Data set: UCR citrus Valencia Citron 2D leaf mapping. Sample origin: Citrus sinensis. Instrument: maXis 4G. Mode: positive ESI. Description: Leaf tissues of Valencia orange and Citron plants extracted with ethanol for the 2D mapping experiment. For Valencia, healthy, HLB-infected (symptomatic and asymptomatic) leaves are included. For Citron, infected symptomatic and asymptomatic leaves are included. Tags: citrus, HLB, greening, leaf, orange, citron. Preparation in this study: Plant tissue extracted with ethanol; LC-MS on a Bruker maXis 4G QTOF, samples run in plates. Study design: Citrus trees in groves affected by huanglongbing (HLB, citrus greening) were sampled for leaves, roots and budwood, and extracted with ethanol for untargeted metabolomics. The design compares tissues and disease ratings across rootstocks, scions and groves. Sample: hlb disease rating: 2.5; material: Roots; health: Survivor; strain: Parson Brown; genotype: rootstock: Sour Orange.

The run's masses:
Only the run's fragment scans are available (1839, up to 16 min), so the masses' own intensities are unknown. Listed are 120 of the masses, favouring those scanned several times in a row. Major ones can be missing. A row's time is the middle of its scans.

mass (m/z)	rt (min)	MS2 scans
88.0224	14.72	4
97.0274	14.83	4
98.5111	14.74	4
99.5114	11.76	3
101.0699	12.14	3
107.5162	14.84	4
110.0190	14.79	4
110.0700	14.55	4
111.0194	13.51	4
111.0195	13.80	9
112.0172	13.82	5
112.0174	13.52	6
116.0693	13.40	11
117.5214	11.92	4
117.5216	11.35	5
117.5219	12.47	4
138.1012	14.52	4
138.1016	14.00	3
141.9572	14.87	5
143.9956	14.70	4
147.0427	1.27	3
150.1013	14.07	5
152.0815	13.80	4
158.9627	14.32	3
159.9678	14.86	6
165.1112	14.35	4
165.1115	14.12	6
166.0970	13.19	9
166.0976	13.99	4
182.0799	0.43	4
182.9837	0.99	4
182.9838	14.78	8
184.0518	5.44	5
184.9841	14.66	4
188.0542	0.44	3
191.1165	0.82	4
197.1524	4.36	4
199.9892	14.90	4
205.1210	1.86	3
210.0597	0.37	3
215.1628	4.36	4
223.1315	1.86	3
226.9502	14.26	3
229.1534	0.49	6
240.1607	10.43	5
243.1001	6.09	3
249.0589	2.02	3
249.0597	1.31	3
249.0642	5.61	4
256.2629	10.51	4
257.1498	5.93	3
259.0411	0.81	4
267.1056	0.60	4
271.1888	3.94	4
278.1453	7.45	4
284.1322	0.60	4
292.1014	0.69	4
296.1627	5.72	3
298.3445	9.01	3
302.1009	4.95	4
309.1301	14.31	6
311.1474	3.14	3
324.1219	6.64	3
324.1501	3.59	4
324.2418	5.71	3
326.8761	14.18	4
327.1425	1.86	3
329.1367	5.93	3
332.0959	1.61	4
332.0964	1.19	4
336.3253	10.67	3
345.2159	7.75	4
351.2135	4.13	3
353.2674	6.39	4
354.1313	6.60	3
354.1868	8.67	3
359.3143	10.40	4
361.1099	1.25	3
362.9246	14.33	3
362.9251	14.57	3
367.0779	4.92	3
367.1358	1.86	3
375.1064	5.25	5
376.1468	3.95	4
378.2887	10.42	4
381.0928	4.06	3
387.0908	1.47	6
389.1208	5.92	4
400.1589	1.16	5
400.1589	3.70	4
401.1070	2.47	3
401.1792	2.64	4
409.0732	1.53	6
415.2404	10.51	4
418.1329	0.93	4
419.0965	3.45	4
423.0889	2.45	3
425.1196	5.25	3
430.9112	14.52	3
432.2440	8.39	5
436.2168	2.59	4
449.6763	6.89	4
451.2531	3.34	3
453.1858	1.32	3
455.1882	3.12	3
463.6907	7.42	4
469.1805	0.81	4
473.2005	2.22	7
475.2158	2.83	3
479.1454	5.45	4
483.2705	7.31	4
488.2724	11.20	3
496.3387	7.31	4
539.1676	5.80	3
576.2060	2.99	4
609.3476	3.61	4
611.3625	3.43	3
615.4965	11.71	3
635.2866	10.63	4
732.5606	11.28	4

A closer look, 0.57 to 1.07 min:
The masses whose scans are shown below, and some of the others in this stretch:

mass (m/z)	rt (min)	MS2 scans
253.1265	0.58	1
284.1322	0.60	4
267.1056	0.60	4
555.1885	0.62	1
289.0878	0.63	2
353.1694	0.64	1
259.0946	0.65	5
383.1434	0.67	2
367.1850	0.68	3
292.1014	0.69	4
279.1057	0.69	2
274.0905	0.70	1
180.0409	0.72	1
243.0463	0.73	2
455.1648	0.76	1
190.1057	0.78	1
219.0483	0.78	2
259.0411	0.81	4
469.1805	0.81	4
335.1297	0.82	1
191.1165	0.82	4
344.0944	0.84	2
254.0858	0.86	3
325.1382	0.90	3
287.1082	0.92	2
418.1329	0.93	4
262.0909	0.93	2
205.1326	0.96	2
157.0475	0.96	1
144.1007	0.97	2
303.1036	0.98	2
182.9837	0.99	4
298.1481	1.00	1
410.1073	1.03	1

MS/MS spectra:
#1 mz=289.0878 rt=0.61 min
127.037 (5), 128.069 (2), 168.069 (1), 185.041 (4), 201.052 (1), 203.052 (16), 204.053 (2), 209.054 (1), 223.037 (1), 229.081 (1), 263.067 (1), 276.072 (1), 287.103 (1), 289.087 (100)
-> Ion C10H18NaO8+, likely [M+Na]+ of C10H18O8; structure open. This scan alone may not settle the call. Confidence 0.91.
Possible structures for C10H18O8 [M+Na]+ (probability): CC(C)(OC1OC(CO)C(O)C(O)C1O)C(=O)O (0.17) | none of these (0.83)
Assigned peaks: 127.037 C4H8NaO3+ | 185.041 C6H10NaO5+ | 289.087 C10H18NaO8+ precursor

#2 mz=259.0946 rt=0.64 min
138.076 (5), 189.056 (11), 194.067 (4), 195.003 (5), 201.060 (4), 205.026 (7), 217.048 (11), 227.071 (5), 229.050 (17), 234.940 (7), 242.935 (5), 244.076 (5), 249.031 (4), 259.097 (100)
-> The ion is C15H15O4+. This scan alone may not settle the call.

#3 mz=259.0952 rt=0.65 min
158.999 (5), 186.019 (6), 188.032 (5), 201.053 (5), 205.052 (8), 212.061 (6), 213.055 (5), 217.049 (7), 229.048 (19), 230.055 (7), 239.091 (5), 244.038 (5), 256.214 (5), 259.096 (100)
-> Tentative composition C15H15O4+.

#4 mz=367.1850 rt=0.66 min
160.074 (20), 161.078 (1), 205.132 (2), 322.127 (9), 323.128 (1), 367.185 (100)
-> Tentatively CN(C)CCc1c[nH]c2ccc(OC3OC(CO)C(O)C(O)C3O)cc12 or a related isomer (C18H26N2O6, [M+H]+). Confidence 0.54.
Assigned peaks: 160.074 C10H10NO+ | 205.132 C12H17N2O+ | 322.127 C16H20NO6+ (loss of C2H7N) | 367.185 C18H27N2O6+ precursor

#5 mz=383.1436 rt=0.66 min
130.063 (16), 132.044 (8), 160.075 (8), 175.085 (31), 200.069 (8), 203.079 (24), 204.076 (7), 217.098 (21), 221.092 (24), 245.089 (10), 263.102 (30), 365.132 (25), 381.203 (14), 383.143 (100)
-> Ion C17H23N2O8+, likely [M+H]+ of C17H22N2O8; structure open. Confidence 0.89.
Assigned peaks: 130.063 C9H8N+ | 132.044 C8H6NO+ | 160.075 C10H10NO+ | 175.085 C10H11N2O+ | 200.069 C12H10NO2+ | 203.079 C11H11N2O2+ | 221.092 C11H13N2O3+ | 245.089 C13H13N2O3+ | 263.102 C13H15N2O4+ | 365.132 C17H21N2O7+ (loss of H2O) | 383.143 C17H23N2O8+ precursor

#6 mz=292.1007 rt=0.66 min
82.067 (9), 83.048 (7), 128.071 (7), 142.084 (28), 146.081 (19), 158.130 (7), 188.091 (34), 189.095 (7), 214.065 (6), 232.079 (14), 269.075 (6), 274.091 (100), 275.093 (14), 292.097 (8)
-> The ion is C11H18NO8+. Confidence 0.96. Class: Carboxylic acids and derivatives.
Assigned peaks: 83.048 C5H7O+ | 128.071 C6H10NO2+ | 142.084 C7H12NO2+ | 146.081 C6H12NO3+ | 188.091 C8H14NO4+ | 232.079 C9H14NO6+ (loss of C2H4O2) | 274.091 C11H16NO7+ (loss of H2O) | 292.097 C11H18NO8+ precursor

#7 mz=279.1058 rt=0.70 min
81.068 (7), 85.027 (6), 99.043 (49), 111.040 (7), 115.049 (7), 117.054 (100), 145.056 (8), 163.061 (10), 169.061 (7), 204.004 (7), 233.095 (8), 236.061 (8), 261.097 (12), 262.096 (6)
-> Ion C11H19O8+, likely [M+H]+ of C11H18O8; structure open. Confidence 0.84.
Assigned peaks: 81.068 C6H9+ | 85.027 C4H5O2+ | 99.043 C5H7O2+ | 117.054 C5H9O3+

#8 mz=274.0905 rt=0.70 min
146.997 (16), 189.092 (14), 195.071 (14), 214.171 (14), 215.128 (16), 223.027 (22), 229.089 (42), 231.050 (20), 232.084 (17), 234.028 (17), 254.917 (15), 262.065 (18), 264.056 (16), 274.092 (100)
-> Tentative composition C11H16NO7+. This ion alone may not settle the call. Much of the strong signal is not assigned to this ion.

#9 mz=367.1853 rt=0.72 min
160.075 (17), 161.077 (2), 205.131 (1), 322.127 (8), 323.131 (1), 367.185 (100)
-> Tentatively CN(C)CCc1c[nH]c2ccc(OC3OC(CO)C(O)C(O)C3O)cc12 or a related isomer (C18H26N2O6, [M+H]+). Confidence 0.54.
Assigned peaks: 160.075 C10H10NO+ | 205.131 C12H17N2O+ | 322.127 C16H20NO6+ (loss of C2H7N) | 367.185 C18H27N2O6+ precursor

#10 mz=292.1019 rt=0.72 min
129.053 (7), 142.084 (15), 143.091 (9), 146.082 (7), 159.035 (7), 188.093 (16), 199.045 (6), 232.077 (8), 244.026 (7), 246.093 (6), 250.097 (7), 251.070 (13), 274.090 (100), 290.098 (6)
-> Tentative composition C11H18NO8+. Confidence 0.87.
Possible structures for C11H17NO8 [M+H]+ (probability): 5-N-Acetyl-2-deoxy-2,3-didehydro-neuraminic acid, CC(=O)NC1C(O)C=C(C(=O)O)OC1C(O)C(O)CO (0.32) | none of these (0.68)
Assigned peaks: 129.053 C6H9O3+ | 142.084 C7H12NO2+ | 246.093 C10H16NO6+ (loss of CH2O2) | 274.090 C11H16NO7+ (loss of H2O)

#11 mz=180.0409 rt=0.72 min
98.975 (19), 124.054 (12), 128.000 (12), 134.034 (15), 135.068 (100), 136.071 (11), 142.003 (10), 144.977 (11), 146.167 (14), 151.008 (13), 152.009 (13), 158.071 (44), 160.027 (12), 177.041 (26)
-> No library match. No confident formula. Losses from the precursor: C2H4 to 152.009, CH2O2 to 134.034.

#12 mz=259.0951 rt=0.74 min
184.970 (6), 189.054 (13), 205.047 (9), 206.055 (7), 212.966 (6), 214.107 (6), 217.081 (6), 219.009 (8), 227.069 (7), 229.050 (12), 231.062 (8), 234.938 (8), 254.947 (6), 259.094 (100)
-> The ion is C15H15O4+.

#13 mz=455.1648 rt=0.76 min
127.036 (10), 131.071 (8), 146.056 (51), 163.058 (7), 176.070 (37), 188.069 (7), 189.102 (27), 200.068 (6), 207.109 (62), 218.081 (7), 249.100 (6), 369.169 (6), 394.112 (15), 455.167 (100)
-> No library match. No confident formula.

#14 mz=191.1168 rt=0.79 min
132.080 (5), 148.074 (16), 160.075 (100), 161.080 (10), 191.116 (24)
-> [M+H]+ of C11H14N2O, probably N-Methylserotonin, CNCCc1c[nH]c2ccc(O)cc12. Confidence 0.77.
Possible structures for C11H14N2O [M+H]+ (probability): N-Methylserotonin, CNCCc1c[nH]c2ccc(O)cc12 (0.77) | none of these (0.23)
Assigned peaks: 132.080 C9H10N+ (loss of C2H5NO) | 148.074 C9H10NO+ (loss of C2H5N) | 160.075 C10H10NO+ (loss of CH5N) | 191.116 C11H15N2O+ precursor

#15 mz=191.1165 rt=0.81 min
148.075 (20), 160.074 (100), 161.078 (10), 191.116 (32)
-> [M+H]+ of C11H14N2O, probably N-Methylserotonin, CNCCc1c[nH]c2ccc(O)cc12. Confidence 0.78. Class: Indoles and derivatives.
Possible structures for C11H14N2O [M+H]+ (probability): N-Methylserotonin, CNCCc1c[nH]c2ccc(O)cc12 (0.78) | none of these (0.22)
Assigned peaks: 148.075 C9H10NO+ (loss of C2H5N) | 160.074 C10H10NO+ (loss of CH5N) | 191.116 C11H15N2O+ precursor

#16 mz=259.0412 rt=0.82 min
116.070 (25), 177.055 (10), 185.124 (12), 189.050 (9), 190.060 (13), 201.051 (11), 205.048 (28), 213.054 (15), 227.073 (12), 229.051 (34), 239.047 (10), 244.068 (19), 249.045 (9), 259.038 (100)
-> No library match. No confident formula.

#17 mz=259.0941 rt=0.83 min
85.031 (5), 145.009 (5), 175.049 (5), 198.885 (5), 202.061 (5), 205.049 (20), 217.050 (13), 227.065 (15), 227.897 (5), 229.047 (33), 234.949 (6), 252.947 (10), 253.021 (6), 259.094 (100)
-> The ion is C15H15O4+. This scan alone may not settle the call.

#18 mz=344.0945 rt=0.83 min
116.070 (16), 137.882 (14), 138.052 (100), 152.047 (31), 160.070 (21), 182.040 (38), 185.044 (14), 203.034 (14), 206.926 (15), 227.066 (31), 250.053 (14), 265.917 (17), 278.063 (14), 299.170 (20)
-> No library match. No confident formula. Losses from the precursor: C6H10O5 to 182.040. Low-mass fragments fit 116.070 C5H10NO2+.

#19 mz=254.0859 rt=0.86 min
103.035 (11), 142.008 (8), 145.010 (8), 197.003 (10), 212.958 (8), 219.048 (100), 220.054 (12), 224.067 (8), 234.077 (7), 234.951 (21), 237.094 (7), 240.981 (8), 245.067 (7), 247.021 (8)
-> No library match. No confident formula. Losses from the precursor: H2O + NH3 to 219.048.

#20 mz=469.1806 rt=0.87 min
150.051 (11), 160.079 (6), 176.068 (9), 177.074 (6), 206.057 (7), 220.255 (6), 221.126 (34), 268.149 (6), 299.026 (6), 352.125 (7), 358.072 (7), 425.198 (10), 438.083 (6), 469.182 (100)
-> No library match. No confident formula.

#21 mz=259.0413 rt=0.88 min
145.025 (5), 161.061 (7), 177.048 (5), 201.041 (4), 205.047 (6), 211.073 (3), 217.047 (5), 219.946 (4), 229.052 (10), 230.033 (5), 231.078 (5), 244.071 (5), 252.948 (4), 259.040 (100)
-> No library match. No confident formula.

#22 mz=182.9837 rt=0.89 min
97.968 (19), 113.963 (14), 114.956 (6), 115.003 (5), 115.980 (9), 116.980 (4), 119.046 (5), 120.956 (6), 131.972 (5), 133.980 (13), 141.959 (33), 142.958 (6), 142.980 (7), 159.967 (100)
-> Likely inorganic or metal-containing ion. Confidence 0.80.

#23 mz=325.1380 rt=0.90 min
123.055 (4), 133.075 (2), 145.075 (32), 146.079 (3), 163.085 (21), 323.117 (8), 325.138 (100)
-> Ion C15H21N2O6+, likely [M+H]+ of C15H20N2O6; structure open. Confidence 0.93. Class: Organooxygen compounds.
Possible structures for C15H20N2O6 [M+H]+ (probability): Cc1ccc2nc(COC3OC(CO)C(O)C(O)C3O)[nH]c2c1 (in silico) (0.14) | none of these (0.86)
Assigned peaks: 123.055 C6H7N2O+ | 133.075 C8H9N2+ | 145.075 C9H9N2+ | 163.085 C9H11N2O+ | 325.138 C15H21N2O6+ precursor

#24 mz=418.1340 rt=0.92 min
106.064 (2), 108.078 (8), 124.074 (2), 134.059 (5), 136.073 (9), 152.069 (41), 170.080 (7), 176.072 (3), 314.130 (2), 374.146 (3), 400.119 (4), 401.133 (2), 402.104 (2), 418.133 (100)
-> Ion C17H24NO11+, likely [M+H]+ of C17H23NO11; structure open. Confidence 0.75. Class: Pyridines and derivatives.
Possible structures for C17H23NO11 [M+H]+ (probability): Cc1ncc(COC2OC(COC(=O)CC(=O)O)C(O)C(O)C2O)c(CO)c1O (0.44) | none of these (0.56)
Assigned peaks: 106.064 C7H8N+ | 108.078 C7H10N+ | 124.074 C7H10NO+ | 134.059 C8H8NO+ | 136.073 C8H10NO+ | 152.069 C8H10NO2+ | 170.080 C8H12NO3+ | 400.119 C17H22NO10+ (loss of H2O) | 418.133 C17H24NO11+ precursor

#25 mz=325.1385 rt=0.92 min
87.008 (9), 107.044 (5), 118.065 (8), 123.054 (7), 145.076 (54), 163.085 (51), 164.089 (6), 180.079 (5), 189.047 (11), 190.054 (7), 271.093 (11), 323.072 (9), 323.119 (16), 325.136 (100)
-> Ion C15H21N2O6+, likely [M+H]+ of C15H20N2O6; structure open. Confidence 0.92. Class: Organooxygen compounds. This scan alone may not settle the call.
Possible structures for C15H20N2O6 [M+H]+ (probability): Cc1ccc2nc(COC3OC(CO)C(O)C(O)C3O)[nH]c2c1 (in silico) (0.13) | none of these (0.87)
Assigned peaks: 87.008 C3H3O3+ | 107.044 C2H7N2O3+ | 118.065 C8H8N+ | 123.054 C6H7N2O+ | 145.076 C9H9N2+ | 163.085 C9H11N2O+ | 180.079 C13H10N+ | 325.136 C15H21N2O6+ precursor

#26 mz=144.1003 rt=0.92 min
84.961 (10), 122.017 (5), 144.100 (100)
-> Tentative composition C7H14NO2+. This scan alone may not settle the call.

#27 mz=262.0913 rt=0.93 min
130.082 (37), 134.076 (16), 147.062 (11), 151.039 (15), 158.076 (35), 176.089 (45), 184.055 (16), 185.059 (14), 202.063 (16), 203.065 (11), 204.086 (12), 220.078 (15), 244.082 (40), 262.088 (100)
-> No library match. No confident formula. Losses from the precursor: C3H2O3 to 176.089.

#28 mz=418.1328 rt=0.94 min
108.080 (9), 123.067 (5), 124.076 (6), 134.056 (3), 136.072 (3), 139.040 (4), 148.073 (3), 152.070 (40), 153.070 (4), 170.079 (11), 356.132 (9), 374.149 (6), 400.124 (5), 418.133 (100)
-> Ion C17H24NO11+, likely [M+H]+ of C17H23NO11; structure open. Confidence 0.75. Class: Pyridines and derivatives.
Possible structures for C17H23NO11 [M+H]+ (probability): Cc1ncc(COC2OC(COC(=O)CC(=O)O)C(O)C(O)C2O)c(CO)c1O (0.38) | none of these (0.62)
Assigned peaks: 108.080 C7H10N+ | 124.076 C7H10NO+ | 148.073 C9H10NO+ | 152.070 C8H10NO2+ | 153.070 C12H9+ | 170.079 C8H12NO3+ | 356.132 C16H22NO8+ (loss of CH2O3) | 400.124 C17H22NO10+ (loss of H2O) | 418.133 C17H24NO11+ precursor

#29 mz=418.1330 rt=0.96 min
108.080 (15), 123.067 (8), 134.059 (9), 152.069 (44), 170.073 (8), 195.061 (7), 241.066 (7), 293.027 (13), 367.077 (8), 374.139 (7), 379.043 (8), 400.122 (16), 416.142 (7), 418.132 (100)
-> Ion C17H24NO11+, likely [M+H]+ of C17H23NO11; structure open. This scan alone may not settle the call. Confidence 0.70.
Possible structures for C17H23NO11 [M+H]+ (probability): Cc1ncc(COC2OC(COC(=O)CC(=O)O)C(O)C(O)C2O)c(CO)c1O (0.24) | none of these (0.76)
Assigned peaks: 108.080 C7H10N+ | 134.059 C8H8NO+ | 152.069 C8H10NO2+ | 374.139 C16H24NO9+ (loss of CO2) | 400.122 C17H22NO10+ (loss of H2O) | 418.132 C17H24NO11+ precursor

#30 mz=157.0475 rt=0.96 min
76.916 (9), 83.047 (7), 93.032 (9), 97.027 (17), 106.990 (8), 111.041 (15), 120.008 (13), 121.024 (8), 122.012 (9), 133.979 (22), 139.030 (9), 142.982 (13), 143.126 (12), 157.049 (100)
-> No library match. No confident formula. Losses from the precursor: CH2O2 to 111.041, C2H4O2 to 97.027, CH2O2 + H2O to 93.032, C2H2O3 to 83.047.

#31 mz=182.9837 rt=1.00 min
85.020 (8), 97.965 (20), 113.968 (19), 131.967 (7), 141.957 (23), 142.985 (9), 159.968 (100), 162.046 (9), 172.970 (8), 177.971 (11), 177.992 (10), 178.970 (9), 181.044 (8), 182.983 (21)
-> Likely inorganic or metal-containing ion. This scan alone may not settle the call. Confidence 0.77.

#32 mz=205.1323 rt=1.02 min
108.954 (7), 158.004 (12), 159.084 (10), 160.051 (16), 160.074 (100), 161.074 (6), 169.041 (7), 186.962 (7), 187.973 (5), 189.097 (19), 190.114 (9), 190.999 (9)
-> Ion C12H17N2O+, likely [M+H]+ of C12H16N2O; structure open. This scan alone may not settle the call. Confidence 0.91.
Possible structures for C12H16N2O [M+H]+ (probability): Bufotenine, CN(C)CCc1c[nH]c2ccc(O)cc12 (0.26) | Psilocin, CN(C)CCc1c[nH]c2cccc(O)c12 (0.08) | none of these (0.66)
Assigned peaks: 160.074 C10H10NO+ (loss of C2H7N)

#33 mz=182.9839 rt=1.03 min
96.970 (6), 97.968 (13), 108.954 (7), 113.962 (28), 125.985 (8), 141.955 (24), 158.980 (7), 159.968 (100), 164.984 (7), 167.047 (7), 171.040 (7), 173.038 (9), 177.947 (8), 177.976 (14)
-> Likely inorganic or metal-containing ion. Confidence 0.80.

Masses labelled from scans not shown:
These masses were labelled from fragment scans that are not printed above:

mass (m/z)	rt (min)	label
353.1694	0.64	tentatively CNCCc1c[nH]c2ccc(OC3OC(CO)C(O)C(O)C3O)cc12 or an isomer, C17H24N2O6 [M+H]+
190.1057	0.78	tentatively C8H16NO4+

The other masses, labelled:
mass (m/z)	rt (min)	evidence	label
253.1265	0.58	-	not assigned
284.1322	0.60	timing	probably [M+NH4]+ of the molecule that gives 289.0878 (C10H18O8)
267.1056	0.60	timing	probably [M+H]+ of the molecule that gives 289.0878 (C10H18O8)
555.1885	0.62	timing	probably [2M+Na]+ of the molecule that gives 289.0878 (C10H18O8)
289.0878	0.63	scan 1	probably C10H18O8 [M+Na]+
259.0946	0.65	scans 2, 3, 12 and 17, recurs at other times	probably C15H15O4+ (perhaps background, or a peak's tail)
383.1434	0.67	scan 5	probably C17H22N2O8 [M+H]+
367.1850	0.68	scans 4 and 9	tentatively CN(C)CCc1c[nH]c2ccc(OC3OC(CO)C(O)C(O)C3O)cc12 or an isomer, C18H26N2O6 [M+H]+
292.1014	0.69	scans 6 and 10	C11H18NO8+
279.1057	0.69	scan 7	probably C11H18O8 [M+H]+
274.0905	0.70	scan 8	tentatively C11H16NO7+ (the spectrum may be mixed)
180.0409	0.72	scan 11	not assigned
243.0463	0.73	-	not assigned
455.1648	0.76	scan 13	not assigned
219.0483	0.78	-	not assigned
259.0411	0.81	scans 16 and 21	not assigned
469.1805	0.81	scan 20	not assigned
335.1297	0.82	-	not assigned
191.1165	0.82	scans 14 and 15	likely N-Methylserotonin, C11H14N2O [M+H]+
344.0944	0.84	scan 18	not assigned
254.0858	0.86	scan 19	not assigned
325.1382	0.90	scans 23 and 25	probably C15H20N2O6 [M+H]+
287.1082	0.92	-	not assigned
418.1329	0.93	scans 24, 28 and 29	probably C17H23NO11 [M+H]+
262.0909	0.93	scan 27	not assigned
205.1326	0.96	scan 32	probably C12H16N2O [M+H]+
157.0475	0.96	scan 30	not assigned
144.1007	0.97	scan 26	tentatively C7H14NO2+
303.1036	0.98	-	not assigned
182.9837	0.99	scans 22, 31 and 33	probably an inorganic or metal-containing ion
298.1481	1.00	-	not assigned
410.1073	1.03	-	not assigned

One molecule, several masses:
- At 0.63 min, 4 masses probably come from one molecule, C10H18O8: 289.0878 [M+Na]+, 267.1056 [M+H]+, 284.1322 [M+NH4]+ and 555.1885 [2M+Na]+.